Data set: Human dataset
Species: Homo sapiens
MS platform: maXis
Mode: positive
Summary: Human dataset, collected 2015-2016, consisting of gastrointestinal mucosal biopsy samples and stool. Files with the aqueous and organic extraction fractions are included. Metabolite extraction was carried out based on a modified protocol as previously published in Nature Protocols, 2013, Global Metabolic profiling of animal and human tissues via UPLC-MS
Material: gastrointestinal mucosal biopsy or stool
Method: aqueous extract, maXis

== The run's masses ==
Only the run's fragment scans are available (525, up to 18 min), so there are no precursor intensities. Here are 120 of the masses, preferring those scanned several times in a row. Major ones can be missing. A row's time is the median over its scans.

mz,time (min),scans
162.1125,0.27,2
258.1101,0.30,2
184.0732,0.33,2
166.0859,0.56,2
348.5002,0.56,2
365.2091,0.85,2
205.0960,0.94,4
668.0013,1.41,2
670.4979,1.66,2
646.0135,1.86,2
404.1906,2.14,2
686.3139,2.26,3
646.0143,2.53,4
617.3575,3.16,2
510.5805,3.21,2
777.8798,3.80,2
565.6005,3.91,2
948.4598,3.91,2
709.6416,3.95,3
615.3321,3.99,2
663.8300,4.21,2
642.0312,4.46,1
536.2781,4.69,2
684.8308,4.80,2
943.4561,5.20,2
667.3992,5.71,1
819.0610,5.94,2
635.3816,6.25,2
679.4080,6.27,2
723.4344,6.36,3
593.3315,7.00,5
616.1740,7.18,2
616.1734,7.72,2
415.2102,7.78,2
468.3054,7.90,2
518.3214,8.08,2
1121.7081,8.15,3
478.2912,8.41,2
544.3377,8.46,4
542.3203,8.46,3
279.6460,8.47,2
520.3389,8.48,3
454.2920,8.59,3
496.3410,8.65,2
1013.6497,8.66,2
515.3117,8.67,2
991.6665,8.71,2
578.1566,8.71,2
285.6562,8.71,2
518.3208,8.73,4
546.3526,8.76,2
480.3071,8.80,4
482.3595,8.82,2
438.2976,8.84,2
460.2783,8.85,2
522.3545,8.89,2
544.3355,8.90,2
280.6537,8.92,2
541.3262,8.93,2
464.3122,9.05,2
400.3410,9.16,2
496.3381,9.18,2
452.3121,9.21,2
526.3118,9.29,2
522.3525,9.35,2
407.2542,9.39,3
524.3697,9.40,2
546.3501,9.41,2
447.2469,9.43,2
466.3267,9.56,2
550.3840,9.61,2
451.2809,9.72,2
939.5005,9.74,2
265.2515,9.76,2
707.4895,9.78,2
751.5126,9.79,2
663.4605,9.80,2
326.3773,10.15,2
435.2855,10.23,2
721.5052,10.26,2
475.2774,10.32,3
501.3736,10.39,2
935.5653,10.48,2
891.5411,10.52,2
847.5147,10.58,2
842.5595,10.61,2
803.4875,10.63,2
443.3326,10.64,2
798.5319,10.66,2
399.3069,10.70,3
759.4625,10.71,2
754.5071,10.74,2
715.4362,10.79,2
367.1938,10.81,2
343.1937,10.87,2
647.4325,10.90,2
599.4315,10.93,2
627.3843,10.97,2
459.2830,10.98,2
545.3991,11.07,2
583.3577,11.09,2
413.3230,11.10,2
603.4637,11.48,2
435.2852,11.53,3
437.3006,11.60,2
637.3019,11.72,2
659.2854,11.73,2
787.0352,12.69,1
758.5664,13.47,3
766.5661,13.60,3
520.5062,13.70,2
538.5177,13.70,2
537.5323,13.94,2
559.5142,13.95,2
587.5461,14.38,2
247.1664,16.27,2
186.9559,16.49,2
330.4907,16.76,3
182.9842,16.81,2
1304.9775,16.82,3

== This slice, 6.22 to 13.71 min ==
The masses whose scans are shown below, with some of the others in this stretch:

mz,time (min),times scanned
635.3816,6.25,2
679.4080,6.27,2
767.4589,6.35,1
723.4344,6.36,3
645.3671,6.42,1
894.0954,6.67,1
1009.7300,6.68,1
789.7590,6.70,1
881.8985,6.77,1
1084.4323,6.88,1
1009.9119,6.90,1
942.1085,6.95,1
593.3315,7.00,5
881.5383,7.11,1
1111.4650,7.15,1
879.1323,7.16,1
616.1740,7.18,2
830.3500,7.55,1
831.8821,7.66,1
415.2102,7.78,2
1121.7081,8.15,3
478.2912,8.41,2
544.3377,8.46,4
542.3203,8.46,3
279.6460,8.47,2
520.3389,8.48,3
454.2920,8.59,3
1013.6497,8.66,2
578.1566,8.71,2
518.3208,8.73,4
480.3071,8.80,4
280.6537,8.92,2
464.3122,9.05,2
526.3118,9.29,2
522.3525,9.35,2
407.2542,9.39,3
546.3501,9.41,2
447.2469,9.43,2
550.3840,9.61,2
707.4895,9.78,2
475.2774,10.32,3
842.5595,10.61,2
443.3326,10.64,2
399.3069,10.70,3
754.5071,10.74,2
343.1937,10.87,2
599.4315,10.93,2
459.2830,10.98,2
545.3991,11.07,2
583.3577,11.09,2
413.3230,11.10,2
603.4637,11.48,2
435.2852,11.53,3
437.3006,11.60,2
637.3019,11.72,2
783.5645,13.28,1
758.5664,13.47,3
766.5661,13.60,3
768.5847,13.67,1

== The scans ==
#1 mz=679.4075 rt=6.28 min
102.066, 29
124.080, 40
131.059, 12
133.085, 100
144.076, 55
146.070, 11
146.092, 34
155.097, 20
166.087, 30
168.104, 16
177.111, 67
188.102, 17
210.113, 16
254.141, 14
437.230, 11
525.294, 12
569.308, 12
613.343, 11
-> Best ion formula, uncertain: C30H63O16+. This scan alone may not settle the call. Much of the strong signal is not assigned to this ion.

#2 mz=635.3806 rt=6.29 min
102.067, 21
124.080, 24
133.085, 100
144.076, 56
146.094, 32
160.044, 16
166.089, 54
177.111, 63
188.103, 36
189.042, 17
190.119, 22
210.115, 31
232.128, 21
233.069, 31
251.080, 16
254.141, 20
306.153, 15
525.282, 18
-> Likely HO-PEG14-OH, OCCOCCOCCOCCOCCOCCOCCOCCOCCOCCOCCOCCOCCOCCO (C28H58O15, [M+H]+).

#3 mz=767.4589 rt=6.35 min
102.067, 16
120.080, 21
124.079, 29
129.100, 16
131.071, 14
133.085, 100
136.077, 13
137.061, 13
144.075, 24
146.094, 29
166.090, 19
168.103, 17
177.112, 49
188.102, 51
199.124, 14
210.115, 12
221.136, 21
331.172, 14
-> Low-mass fragments fit 168.103 C9H14NO2+, 137.061 C8H9O2+, 136.077 C8H10NO+.

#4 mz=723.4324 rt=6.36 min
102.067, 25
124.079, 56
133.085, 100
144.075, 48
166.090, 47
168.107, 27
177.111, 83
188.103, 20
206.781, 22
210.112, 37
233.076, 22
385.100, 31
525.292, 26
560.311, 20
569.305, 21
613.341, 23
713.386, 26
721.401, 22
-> Best ion formula, uncertain: C32H67O17+. This scan alone may not settle the call.

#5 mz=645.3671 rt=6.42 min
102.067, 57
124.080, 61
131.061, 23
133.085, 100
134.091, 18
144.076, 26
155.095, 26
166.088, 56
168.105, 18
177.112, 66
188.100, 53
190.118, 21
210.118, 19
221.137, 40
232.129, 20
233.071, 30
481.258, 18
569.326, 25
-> No confident match or formula.

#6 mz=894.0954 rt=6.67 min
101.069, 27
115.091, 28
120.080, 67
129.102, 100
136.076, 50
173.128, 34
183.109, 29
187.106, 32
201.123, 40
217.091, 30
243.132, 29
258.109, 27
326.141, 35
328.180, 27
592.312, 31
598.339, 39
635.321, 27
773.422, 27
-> Low-mass fragments fit 120.080 C8H10N+, 101.069 C4H9N2O+. Often a marker: 120.080 (phenylalanine immonium); isomers are possible.

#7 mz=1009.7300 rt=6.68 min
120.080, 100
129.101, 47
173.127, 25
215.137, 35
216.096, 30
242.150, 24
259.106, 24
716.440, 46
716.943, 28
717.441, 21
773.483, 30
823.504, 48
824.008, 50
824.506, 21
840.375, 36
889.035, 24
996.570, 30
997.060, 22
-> Low-mass fragments fit 120.080 C8H10N+. Often a marker: 120.080 (phenylalanine immonium); isomers are possible.

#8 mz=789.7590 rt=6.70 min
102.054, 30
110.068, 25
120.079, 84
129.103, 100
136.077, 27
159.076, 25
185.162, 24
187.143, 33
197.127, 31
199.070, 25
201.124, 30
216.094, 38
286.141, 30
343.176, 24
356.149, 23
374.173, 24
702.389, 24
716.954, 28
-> Low-mass fragments fit 136.077 C8H10NO+, 129.103 C6H13N2O+, 102.054 C4H8NO2+. Often a marker: 136.077 (tyrosine immonium); isomers are possible.

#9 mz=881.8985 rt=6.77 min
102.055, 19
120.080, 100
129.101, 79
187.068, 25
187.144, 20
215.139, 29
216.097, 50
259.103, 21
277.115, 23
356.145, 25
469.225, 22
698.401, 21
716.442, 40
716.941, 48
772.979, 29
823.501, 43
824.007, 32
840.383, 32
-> Low-mass fragments fit 102.055 C4H8NO2+.

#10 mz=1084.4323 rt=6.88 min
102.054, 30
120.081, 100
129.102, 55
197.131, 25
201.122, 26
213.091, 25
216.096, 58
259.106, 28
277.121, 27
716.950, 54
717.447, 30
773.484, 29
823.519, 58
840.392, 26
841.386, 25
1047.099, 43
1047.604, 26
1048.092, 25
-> Low-mass fragments fit 120.081 C8H10N+, 102.054 C4H8NO2+. Often a marker: 120.081 (phenylalanine immonium); isomers are possible.

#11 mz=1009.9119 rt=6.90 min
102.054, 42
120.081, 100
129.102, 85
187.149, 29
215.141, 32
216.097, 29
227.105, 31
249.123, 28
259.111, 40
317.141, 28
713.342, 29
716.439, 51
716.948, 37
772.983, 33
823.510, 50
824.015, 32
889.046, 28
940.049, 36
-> Low-mass fragments fit 120.081 C8H10N+, 102.054 C4H8NO2+. Often a marker: 120.081 (phenylalanine immonium); isomers are possible.

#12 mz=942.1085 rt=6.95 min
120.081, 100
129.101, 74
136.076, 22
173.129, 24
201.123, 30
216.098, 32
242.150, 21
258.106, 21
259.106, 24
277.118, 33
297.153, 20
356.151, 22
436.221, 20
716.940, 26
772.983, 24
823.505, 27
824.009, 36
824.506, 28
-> Low-mass fragments fit 136.076 C8H10NO+, 120.081 C8H10N+. Often a marker: 136.076 (tyrosine immonium), 120.081 (phenylalanine immonium); isomers are possible.

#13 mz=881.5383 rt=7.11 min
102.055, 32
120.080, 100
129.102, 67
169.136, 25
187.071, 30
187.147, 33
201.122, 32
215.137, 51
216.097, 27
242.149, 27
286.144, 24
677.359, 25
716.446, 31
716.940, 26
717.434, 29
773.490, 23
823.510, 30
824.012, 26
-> Low-mass fragments fit 120.080 C8H10N+, 102.055 C4H8NO2+. Often a marker: 120.080 (phenylalanine immonium); isomers are possible.

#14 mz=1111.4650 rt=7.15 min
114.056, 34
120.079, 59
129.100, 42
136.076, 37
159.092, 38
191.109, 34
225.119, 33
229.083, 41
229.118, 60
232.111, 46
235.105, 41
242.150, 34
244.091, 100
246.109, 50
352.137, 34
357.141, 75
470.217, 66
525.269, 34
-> Low-mass fragments fit 136.076 C8H10NO+, 114.056 C5H8NO2+. Often a marker: 136.076 (tyrosine immonium); isomers are possible.

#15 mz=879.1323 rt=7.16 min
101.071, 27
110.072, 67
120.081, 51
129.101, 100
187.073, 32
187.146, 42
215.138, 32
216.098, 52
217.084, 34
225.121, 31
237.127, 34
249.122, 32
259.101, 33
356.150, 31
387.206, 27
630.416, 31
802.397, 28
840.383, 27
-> Low-mass fragments fit 120.081 C8H10N+, 101.071 C4H9N2O+. Often a marker: 120.081 (phenylalanine immonium); isomers are possible.

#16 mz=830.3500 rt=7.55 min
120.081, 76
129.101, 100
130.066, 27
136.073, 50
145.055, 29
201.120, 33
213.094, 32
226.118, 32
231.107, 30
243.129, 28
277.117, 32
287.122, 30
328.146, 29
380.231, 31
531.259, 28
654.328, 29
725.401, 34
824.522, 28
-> Low-mass fragments fit 130.066 C9H8N+, 120.081 C8H10N+. Often a marker: 130.066 (indole methylene), 120.081 (phenylalanine immonium); isomers are possible.

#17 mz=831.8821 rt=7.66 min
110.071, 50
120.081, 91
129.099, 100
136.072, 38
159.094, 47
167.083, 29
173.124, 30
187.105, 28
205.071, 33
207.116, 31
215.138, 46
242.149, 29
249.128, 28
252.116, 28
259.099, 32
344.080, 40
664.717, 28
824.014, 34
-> Low-mass fragments fit 120.081 C8H10N+. Often a marker: 120.081 (phenylalanine immonium); isomers are possible.

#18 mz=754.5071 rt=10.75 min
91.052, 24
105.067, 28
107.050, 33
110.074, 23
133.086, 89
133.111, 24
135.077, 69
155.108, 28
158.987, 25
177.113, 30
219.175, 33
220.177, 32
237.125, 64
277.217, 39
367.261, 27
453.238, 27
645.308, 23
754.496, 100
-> Low-mass fragments fit 107.050 C7H7O+.

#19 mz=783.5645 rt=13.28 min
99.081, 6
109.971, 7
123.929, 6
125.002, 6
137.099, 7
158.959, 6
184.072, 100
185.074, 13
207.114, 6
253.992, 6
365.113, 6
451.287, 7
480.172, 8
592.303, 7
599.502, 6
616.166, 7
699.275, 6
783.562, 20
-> The ion is C43H80N2O8P+.
Peak formulas, by exact mass: 783.562: C43H80N2O8P+ precursor; 184.072: C5H15NO4P+; 158.959: C3N2O4P+; 99.081: C6H11O+

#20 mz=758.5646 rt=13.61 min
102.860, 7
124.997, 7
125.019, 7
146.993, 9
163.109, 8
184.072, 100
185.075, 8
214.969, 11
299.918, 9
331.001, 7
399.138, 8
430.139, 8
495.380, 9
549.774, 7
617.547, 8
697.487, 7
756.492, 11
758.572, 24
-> The ion is C42H81NO8P+. Class: Glycerophospholipids.
Peak formulas, by exact mass: 758.572: C42H81NO8P+ precursor; 617.547: C40H73O4+; 495.380: C26H56O6P+; 184.072: C5H15NO4P+

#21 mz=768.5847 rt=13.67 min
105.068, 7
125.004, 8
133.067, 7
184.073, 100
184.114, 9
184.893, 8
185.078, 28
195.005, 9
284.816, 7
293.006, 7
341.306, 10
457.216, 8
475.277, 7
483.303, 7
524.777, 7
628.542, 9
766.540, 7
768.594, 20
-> Lipid: PC O-36:4 (C44H82NO7P, [M+H]+). Sum composition; the individual chains are not resolved.
Peak formulas, by exact mass: 768.594: C44H83NO7P+ precursor; 628.542: C37H75NO4P+; 475.277: C24H44O7P+; 195.005: C5H8O6P+; 184.073: C5H15NO4P+

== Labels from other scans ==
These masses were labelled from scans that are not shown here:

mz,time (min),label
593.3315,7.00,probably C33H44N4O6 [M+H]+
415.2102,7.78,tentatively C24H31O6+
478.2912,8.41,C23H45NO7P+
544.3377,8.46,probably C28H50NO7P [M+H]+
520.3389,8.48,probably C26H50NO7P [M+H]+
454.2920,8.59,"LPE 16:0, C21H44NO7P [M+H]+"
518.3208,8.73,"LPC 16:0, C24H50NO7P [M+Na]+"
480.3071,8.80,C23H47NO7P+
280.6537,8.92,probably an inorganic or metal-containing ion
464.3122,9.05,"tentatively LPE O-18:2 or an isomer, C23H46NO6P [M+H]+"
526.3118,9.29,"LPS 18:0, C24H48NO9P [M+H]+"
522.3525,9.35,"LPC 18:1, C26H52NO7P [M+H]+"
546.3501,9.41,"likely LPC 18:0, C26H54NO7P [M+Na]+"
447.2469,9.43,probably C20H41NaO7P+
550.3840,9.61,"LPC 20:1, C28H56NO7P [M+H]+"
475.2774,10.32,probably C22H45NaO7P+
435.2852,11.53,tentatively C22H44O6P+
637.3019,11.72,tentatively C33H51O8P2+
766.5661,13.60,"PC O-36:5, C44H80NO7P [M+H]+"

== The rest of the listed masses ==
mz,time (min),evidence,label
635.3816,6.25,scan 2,"likely HO-PEG14-OH, C28H58O15 [M+H]+, usually a lab contaminant"
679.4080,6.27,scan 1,tentatively C30H63O16+ (the spectrum may be mixed)
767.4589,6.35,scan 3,unknown
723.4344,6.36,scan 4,tentatively C32H67O17+
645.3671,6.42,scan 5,unknown
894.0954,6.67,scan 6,unknown
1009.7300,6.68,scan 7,unknown
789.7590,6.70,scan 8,unknown
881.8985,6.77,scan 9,unknown
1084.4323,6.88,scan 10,unknown
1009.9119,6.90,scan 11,unknown
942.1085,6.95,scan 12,unknown
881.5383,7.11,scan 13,unknown
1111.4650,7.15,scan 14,unknown
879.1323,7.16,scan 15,unknown
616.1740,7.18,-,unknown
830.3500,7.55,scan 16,unknown
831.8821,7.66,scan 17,unknown
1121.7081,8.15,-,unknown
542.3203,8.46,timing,probably [M+Na]+ of the molecule that gives 520.3389 (C26H50NO7P)
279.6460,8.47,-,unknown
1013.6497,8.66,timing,probably [2M+Na]+ of the molecule that gives 518.3208 (LPC 16:0)
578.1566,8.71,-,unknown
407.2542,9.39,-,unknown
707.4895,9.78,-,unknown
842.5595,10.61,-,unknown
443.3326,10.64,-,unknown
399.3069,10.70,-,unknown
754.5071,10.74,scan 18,unknown
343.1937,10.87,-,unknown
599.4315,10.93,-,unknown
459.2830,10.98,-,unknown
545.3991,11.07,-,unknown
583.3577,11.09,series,"likely an ethoxylated polymer, in a series with steps of C2H4O"
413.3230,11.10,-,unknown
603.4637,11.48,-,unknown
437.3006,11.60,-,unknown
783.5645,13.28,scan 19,C43H80N2O8P+
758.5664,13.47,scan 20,C42H81NO8P+
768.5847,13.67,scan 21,"PC O-36:4, C44H82NO7P [M+H]+"

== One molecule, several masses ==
- At 8.48 min, 2 masses probably come from one molecule, C26H50NO7P: 520.3389 [M+H]+ and 542.3203 [M+Na]+.
- At 8.73 min, 2 masses probably come from one molecule, LPC 16:0 (C24H50NO7P): 518.3208 [M+Na]+ and 1013.6497 [2M+Na]+.